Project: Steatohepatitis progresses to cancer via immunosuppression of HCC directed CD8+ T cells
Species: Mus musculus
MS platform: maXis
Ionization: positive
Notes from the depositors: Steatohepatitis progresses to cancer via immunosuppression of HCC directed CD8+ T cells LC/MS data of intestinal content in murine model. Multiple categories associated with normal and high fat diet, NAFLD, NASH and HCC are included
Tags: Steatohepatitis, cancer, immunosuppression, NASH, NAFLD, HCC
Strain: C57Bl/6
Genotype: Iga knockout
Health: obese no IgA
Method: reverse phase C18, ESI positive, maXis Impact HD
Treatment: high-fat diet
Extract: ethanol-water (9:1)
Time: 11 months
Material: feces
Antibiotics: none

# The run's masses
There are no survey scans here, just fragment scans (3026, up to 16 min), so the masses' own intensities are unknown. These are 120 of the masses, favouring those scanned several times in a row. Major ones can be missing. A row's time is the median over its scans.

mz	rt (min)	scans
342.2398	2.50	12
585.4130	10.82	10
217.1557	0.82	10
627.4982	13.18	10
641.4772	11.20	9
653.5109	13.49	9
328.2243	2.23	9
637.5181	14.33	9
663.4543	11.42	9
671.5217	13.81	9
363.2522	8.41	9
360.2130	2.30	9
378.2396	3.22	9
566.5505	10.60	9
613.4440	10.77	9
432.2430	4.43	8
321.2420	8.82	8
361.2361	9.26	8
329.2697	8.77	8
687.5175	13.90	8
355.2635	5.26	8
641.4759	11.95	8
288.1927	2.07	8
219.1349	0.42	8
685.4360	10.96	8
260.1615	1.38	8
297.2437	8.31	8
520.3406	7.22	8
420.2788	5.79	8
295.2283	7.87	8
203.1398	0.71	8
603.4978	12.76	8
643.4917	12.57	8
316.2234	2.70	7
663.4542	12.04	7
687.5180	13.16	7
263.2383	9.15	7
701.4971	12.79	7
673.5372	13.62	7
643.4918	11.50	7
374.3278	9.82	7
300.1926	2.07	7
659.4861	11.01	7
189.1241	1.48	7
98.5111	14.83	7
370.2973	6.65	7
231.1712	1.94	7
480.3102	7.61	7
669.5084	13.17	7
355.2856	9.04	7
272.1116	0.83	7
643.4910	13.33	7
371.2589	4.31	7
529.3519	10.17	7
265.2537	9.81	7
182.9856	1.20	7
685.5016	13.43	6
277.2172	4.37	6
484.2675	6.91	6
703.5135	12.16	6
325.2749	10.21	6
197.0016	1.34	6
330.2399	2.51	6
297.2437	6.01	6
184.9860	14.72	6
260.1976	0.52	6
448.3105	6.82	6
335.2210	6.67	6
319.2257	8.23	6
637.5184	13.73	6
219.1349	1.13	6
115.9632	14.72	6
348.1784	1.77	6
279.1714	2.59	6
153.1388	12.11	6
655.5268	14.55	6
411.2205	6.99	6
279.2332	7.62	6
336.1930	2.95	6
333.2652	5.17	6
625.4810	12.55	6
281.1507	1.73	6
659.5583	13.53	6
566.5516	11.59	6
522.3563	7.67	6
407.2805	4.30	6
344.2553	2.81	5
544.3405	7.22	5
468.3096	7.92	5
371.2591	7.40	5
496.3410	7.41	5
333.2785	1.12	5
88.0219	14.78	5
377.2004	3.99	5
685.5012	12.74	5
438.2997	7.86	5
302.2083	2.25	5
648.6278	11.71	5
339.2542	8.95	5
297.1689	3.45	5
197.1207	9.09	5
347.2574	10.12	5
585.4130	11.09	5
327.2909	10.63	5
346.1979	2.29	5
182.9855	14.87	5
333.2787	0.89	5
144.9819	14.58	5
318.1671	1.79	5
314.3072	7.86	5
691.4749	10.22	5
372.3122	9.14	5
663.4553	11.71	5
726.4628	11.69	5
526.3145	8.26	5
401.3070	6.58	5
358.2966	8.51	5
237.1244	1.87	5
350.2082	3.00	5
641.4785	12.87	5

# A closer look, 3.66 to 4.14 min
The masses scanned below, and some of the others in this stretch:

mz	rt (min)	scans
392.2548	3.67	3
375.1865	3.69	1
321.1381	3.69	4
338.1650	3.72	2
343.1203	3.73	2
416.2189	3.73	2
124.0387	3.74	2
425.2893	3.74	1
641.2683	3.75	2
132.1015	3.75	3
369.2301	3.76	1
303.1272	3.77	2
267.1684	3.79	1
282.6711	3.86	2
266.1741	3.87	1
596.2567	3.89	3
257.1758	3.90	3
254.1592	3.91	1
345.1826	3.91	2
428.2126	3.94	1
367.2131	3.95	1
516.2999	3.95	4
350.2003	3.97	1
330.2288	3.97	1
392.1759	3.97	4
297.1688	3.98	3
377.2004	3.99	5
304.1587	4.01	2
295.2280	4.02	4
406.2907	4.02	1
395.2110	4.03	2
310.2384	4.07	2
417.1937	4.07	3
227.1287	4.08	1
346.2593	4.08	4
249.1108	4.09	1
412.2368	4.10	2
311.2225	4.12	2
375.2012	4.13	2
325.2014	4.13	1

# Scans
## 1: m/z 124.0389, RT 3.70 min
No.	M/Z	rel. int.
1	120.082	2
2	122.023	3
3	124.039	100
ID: Ion formula C6H6NO2+; adduct and structure open. A better scan would help confirm this.

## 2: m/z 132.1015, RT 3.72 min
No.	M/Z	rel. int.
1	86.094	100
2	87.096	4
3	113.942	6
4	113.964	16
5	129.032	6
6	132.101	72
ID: Ion formula C6H14NO2+; adduct and structure open. May be an in-source fragment.

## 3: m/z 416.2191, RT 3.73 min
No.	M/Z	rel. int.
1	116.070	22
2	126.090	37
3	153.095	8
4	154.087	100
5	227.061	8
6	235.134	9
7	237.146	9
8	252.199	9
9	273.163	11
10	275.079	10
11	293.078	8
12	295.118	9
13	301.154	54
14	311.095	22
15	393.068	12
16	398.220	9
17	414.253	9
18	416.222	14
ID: Ion formula probably C22H30N3O5+. A better scan would help confirm this. Estimated probability 0.68.

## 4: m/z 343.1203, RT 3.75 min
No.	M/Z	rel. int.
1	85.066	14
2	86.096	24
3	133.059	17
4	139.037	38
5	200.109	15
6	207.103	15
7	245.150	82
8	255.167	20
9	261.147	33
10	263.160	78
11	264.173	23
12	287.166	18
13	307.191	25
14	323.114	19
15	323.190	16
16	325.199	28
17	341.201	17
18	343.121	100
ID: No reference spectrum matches. No formula scored well. Neutral losses: HF to 323.114. By mass alone: 86.096 C5H12N+. Possible markers: 86.096 (leucine or isoleucine immonium).

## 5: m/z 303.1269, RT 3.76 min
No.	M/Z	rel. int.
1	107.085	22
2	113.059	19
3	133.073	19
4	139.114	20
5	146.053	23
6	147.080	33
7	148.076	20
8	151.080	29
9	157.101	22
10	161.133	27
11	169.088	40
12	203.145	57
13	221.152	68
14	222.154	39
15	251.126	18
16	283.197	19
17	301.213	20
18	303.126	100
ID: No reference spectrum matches. No formula scored well. By mass alone: 161.133 C12H17+, 157.101 C12H13+, 107.085 C8H11+.

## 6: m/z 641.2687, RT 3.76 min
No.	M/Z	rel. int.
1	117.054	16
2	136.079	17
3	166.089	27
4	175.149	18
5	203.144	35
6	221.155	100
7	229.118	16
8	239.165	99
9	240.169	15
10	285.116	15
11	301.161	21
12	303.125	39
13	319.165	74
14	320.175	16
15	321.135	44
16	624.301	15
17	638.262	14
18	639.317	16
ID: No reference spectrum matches. No formula scored well. By mass alone: 117.054 C5H9O3+.

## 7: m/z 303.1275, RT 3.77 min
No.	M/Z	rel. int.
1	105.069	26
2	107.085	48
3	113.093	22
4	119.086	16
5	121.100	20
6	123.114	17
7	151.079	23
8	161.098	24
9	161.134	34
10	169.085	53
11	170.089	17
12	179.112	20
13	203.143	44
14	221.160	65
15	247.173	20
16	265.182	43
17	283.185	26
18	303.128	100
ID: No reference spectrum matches. No formula scored well. By mass alone: 119.086 C9H11+, 107.085 C8H11+.

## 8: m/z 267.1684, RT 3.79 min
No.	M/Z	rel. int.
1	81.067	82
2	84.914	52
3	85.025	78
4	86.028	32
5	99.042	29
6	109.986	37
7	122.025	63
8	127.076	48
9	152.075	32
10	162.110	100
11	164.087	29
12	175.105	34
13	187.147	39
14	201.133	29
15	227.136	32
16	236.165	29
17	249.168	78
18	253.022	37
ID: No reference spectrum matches. No formula scored well. By mass alone: 127.076 C7H11O2+.

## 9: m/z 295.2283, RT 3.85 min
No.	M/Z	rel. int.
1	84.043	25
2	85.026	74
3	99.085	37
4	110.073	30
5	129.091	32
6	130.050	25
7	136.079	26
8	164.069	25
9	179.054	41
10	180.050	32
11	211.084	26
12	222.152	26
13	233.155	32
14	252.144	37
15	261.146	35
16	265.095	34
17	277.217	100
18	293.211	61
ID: Assigned ions: 277.217 C18H29O2+, 233.155 C15H21O2+, 129.091 C7H13O2+. Ion formula C18H31O3+; adduct and structure open. Much of the strong signal is not assigned to this ion.

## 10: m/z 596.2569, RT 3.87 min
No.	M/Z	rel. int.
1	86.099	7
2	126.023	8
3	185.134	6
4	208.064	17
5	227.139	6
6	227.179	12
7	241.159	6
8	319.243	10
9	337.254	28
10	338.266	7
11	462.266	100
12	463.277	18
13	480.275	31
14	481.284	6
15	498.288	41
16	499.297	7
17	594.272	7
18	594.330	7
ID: Fragments: 498.288 C26H44NO6S+, 337.254 C24H33O+, 319.243 C24H31+, 227.179 C17H23+, 208.064 C7H14NO4S+, 126.023 C2H8NO3S+. Tentatively 3-Sulfocholyltaurine, CC(CCC(=O)NCCS(=O)(=O)O)C1CCC2C3C(O)CC4CC(OS(=O)(=O)O)CCC4(C)C3CC(O)C12C or a related isomer (C26H45NO10S2, [M+H]+). Estimated probability 0.51. Class: Steroids and steroid derivatives.
Chance of each structure for C26H45NO10S2 [M+H]+: 3-Sulfocholyltaurine, CC(CCC(=O)NCCS(=O)(=O)O)C1CCC2C3C(O)CC4CC(OS(=O)(=O)O)CCC4(C)C3CC(O)C12C: 0.32; CC(CCC(=O)NCCS(=O)(=O)O)C1CCC2C3C(OS(=O)(=O)O)CC4CC(O)CCC4(C)C3CC(O)C12C: 0.07; CC(CCC(=O)NCCS(=O)(=O)O)C1CCC2C3C(OS(=O)(=O)O)C(O)C4CC(O)CCC4(C)C3CCC12C: 0.03; none of these: 0.58

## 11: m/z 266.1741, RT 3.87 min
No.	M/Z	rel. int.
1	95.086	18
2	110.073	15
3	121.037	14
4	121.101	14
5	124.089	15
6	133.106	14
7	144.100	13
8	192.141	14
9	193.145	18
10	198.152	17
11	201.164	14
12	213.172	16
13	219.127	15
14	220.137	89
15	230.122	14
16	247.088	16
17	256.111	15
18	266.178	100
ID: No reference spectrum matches. No formula scored well. By mass alone: 121.101 C9H13+, 95.086 C7H11+.

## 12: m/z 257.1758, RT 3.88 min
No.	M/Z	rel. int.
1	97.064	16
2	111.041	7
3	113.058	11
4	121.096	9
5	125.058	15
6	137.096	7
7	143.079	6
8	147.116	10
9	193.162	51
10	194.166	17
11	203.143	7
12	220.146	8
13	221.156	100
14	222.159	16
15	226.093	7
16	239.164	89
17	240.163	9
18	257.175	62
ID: Ion formula probably C14H25O4+. A better scan would help confirm this.

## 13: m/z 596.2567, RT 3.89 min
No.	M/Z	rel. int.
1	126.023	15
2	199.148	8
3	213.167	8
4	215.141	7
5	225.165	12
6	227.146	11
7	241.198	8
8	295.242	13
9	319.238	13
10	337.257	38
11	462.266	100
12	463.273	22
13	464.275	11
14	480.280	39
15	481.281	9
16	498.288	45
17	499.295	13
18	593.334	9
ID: Peaks explained: 498.288 C26H44NO6S+, 463.273 C23H43O7S+, 295.242 C22H31+, 241.198 C15H29S+, 227.146 C13H23OS+, 126.023 C2H8NO3S+. Tentatively 3-Sulfocholyltaurine, CC(CCC(=O)NCCS(=O)(=O)O)C1CCC2C3C(O)CC4CC(OS(=O)(=O)O)CCC4(C)C3CC(O)C12C or a related isomer (C26H45NO10S2, [M+H]+). Estimated probability 0.52. Class: Steroids and steroid derivatives.
Chance of each structure for C26H45NO10S2 [M+H]+: 3-Sulfocholyltaurine, CC(CCC(=O)NCCS(=O)(=O)O)C1CCC2C3C(O)CC4CC(OS(=O)(=O)O)CCC4(C)C3CC(O)C12C: 0.32; CC(CCC(=O)NCCS(=O)(=O)O)C1CCC2C3C(OS(=O)(=O)O)CC4CC(O)CCC4(C)C3CC(O)C12C: 0.07; CC(CCC(=O)NCCS(=O)(=O)O)C1CCC2C3C(OS(=O)(=O)O)C(O)C4CC(O)CCC4(C)C3CCC12C: 0.03; none of these: 0.58

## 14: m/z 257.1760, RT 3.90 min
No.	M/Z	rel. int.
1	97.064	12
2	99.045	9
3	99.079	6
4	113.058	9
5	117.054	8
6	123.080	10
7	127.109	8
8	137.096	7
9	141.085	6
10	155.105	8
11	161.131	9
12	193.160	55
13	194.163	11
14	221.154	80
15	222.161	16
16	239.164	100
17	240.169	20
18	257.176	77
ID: Peaks explained: 239.164 C14H23O3+, 221.154 C14H21O2+, 193.160 C13H21O+, 97.064 C6H9O+. C14H25O4+; most likely C14H24O4 as [M+H]+. No structure assigned. Estimated probability 0.85.

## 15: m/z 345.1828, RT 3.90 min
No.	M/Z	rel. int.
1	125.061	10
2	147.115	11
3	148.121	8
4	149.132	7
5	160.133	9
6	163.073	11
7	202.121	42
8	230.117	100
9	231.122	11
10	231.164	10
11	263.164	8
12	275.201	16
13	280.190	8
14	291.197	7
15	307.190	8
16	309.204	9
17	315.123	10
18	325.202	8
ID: Peaks explained: 263.164 C16H23O3+, 230.117 C14H16NO2+, 202.121 C13H16NO+, 160.133 C8H18NO2+, 149.132 C11H17+, 125.061 C7H9O2+. Ion formula probably C19H25N2O4+. Estimated probability 0.57.

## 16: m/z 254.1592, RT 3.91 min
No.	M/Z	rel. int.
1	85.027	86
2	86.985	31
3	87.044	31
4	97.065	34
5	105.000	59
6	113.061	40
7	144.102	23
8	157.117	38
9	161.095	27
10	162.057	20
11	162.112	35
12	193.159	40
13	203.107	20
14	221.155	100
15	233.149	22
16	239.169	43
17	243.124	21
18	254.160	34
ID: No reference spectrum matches. No formula scored well. By mass alone: 97.065 C6H9O+.

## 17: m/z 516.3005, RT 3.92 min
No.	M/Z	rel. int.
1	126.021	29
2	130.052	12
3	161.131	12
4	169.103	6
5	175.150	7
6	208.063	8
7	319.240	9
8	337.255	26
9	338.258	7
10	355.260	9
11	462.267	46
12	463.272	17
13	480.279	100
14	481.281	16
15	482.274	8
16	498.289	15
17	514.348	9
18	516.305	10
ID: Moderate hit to taurohyocholic acid, CC(CCC(=O)NCCS(=O)(=O)O)C1CCC2C3C(O)C(O)C4CC(O)CCC4(C)C3CCC12C; C26H45NO7S as [M+H]+. The formula is firmer than the structure. Belongs to Steroids and steroid derivatives.

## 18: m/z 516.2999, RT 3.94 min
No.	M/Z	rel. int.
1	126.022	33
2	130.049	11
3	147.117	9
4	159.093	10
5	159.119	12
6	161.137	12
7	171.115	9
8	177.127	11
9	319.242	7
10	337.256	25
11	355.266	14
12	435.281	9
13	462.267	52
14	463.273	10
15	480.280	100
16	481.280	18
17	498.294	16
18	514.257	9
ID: Peaks explained: 480.280 C26H42NO5S+, 462.267 C26H40NO4S+, 355.266 C21H39O2S+, 337.256 C21H37OS+, 161.137 C9H21S+, 126.022 C2H8NO3S+. [M+H]+ of C26H45NO7S; best candidate, uncertain: taurohyocholic acid, CC(CCC(=O)NCCS(=O)(=O)O)C1CCC2C3C(O)C(O)C4CC(O)CCC4(C)C3CCC12C. Estimated probability 0.53. Class: Steroids and steroid derivatives.
Chance of each structure for C26H45NO7S [M+H]+: taurohyocholic acid, CC(CCC(=O)NCCS(=O)(=O)O)C1CCC2C3C(O)C(O)C4CC(O)CCC4(C)C3CCC12C: 0.53; CC(CCC(=O)NCCS(=O)(=O)O)C1CCC2C3CC(O)C4CC(O)CCC4(C)C3CC(O)C12C: 0.07; CC(CCC(=O)NCCS(=O)(=O)O)C1CCC2C3(O)CCC4CC(O)CCC4(C)C3CC(O)C12C: 0.05; none of these: 0.35

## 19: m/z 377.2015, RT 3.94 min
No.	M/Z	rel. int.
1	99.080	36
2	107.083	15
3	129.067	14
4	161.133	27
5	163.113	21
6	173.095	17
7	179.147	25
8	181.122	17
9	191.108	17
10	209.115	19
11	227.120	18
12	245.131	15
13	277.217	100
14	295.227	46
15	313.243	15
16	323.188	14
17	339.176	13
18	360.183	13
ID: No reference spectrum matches. No formula scored well. By mass alone: 163.113 C11H15O+, 161.133 C12H17+.

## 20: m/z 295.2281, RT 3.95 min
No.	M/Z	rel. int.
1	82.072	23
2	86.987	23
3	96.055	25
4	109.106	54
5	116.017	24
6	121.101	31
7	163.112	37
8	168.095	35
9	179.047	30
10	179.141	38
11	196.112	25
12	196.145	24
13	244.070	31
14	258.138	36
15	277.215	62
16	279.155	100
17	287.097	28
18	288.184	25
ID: Fragments: 277.215 C18H29O2+, 163.112 C11H15O+, 121.101 C9H13+. Ion formula probably C18H31O3+. Much of the strong signal is not assigned to this ion.

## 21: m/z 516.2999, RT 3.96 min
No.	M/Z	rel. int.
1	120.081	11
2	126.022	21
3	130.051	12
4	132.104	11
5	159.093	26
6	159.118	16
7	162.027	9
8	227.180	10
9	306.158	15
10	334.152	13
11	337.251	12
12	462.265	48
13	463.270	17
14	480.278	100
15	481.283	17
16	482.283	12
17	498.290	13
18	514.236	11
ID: Fragments: 498.290 C26H44NO6S+, 480.278 C26H42NO5S+, 159.118 C12H15+, 126.022 C2H8NO3S+. C26H46NO7S+; most likely C26H45NO7S as [M+H]+. No structure assigned. Estimated probability 0.72. Class: Steroids and steroid derivatives.
Chance of each structure for C26H45NO7S [M+H]+: taurohyocholic acid, CC(CCC(=O)NCCS(=O)(=O)O)C1CCC2C3C(O)C(O)C4CC(O)CCC4(C)C3CCC12C: 0.14; CC(CCC(=O)NCCS(=O)(=O)O)C1CCC2C3(O)CCC4CC(O)CCC4(C)C3CC(O)C12C: 0.07; none of these: 0.79

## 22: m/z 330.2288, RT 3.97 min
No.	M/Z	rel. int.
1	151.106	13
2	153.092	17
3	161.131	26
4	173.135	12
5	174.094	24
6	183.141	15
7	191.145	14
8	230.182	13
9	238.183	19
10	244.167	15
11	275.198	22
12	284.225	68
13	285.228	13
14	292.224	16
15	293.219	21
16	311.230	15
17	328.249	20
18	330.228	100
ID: Ion formula probably C17H32NO5+.

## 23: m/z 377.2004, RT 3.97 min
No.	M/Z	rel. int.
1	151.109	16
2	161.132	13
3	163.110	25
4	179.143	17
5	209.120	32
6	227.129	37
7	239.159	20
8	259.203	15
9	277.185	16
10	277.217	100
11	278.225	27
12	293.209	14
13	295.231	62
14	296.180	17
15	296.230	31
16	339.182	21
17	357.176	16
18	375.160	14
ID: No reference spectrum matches. No formula scored well. By mass alone: 161.132 C12H17+.

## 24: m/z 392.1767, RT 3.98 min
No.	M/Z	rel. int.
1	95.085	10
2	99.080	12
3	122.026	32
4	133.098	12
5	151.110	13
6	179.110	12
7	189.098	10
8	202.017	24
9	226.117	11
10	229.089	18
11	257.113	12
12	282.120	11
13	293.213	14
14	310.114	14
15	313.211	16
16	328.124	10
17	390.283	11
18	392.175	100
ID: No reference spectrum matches. No formula scored well. Neutral losses: C8H13NO5 to 189.098. By mass alone: 95.085 C7H11+.

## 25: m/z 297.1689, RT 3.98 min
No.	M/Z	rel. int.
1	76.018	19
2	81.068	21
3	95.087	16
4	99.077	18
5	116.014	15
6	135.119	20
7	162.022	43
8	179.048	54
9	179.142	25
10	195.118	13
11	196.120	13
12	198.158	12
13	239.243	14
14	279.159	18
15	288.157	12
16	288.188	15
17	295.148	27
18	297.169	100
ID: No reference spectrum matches. No formula scored well. Neutral losses: H2O to 279.159.

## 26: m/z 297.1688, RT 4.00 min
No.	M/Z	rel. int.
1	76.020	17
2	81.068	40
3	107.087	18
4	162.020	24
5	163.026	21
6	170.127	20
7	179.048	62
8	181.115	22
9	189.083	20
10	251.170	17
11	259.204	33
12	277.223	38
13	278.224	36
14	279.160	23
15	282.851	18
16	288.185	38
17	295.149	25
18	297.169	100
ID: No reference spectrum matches. No formula scored well.

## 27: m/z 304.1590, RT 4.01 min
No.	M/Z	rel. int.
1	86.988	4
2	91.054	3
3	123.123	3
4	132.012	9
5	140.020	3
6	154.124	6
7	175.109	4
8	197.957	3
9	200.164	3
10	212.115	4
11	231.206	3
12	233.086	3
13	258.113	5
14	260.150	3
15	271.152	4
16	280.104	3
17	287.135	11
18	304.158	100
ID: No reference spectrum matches. No formula scored well. By mass alone: 91.054 C7H7+. Possible markers: 91.054 (benzyl or tropylium).

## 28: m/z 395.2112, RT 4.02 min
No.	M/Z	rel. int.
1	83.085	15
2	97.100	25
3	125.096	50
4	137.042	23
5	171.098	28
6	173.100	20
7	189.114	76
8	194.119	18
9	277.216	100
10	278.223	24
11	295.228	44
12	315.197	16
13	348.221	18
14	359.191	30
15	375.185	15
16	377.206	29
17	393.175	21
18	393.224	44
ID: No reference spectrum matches. No formula scored well. By mass alone: 97.100 C7H13+, 83.085 C6H11+.

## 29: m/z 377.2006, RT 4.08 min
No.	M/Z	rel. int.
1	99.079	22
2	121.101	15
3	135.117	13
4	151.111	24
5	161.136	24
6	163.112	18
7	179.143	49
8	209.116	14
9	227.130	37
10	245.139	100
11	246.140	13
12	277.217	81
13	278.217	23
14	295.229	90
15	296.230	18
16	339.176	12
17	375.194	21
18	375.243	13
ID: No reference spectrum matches. No formula scored well. By mass alone: 135.117 C10H15+, 121.101 C9H13+.

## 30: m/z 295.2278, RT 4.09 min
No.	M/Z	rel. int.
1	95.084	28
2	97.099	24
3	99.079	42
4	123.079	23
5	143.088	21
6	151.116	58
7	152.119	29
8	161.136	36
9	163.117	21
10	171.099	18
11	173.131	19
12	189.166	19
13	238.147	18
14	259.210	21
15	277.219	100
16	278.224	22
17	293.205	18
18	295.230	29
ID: Ion formula C18H31O3+; adduct and structure open. Much of the strong signal is not assigned to this ion.

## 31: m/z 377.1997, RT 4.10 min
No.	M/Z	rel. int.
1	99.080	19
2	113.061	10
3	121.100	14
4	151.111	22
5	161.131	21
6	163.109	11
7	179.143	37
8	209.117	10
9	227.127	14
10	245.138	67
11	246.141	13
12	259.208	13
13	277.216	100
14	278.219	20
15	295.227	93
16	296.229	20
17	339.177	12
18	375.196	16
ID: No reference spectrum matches. No formula scored well. By mass alone: 113.061 C6H9O2+.

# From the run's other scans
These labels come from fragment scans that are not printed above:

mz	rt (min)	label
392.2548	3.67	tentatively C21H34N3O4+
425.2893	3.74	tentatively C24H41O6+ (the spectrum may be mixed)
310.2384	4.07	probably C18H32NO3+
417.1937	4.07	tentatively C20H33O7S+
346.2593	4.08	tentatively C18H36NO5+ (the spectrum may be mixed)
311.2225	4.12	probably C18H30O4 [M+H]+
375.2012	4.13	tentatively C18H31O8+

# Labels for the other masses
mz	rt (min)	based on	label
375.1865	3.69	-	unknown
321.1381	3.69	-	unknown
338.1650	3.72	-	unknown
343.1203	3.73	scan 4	unknown
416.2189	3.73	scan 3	tentatively C22H30N3O5+
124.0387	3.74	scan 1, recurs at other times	probably C6H6NO2+ (perhaps background, or a peak's tail)
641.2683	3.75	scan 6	unknown
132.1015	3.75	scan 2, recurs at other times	probably C6H14NO2+ (perhaps background, or a peak's tail)
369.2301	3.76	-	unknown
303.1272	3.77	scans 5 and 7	unknown
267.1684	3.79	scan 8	unknown
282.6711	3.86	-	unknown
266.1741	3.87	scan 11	unknown
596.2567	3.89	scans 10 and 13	tentatively 3-Sulfocholyltaurine or an isomer, C26H45NO10S2 [M+H]+
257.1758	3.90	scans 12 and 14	probably C14H24O4 [M+H]+
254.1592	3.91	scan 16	unknown
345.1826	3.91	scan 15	tentatively C19H25N2O4+
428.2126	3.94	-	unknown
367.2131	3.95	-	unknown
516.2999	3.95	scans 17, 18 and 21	tentatively taurohyocholic acid or an isomer, C26H45NO7S [M+H]+
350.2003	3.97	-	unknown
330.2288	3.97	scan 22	tentatively C17H32NO5+
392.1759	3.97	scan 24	unknown
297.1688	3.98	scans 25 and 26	unknown
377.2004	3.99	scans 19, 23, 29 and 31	unknown
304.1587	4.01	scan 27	unknown
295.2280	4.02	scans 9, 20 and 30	probably C18H31O3+ (the spectrum may be mixed)
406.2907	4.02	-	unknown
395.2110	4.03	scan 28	unknown
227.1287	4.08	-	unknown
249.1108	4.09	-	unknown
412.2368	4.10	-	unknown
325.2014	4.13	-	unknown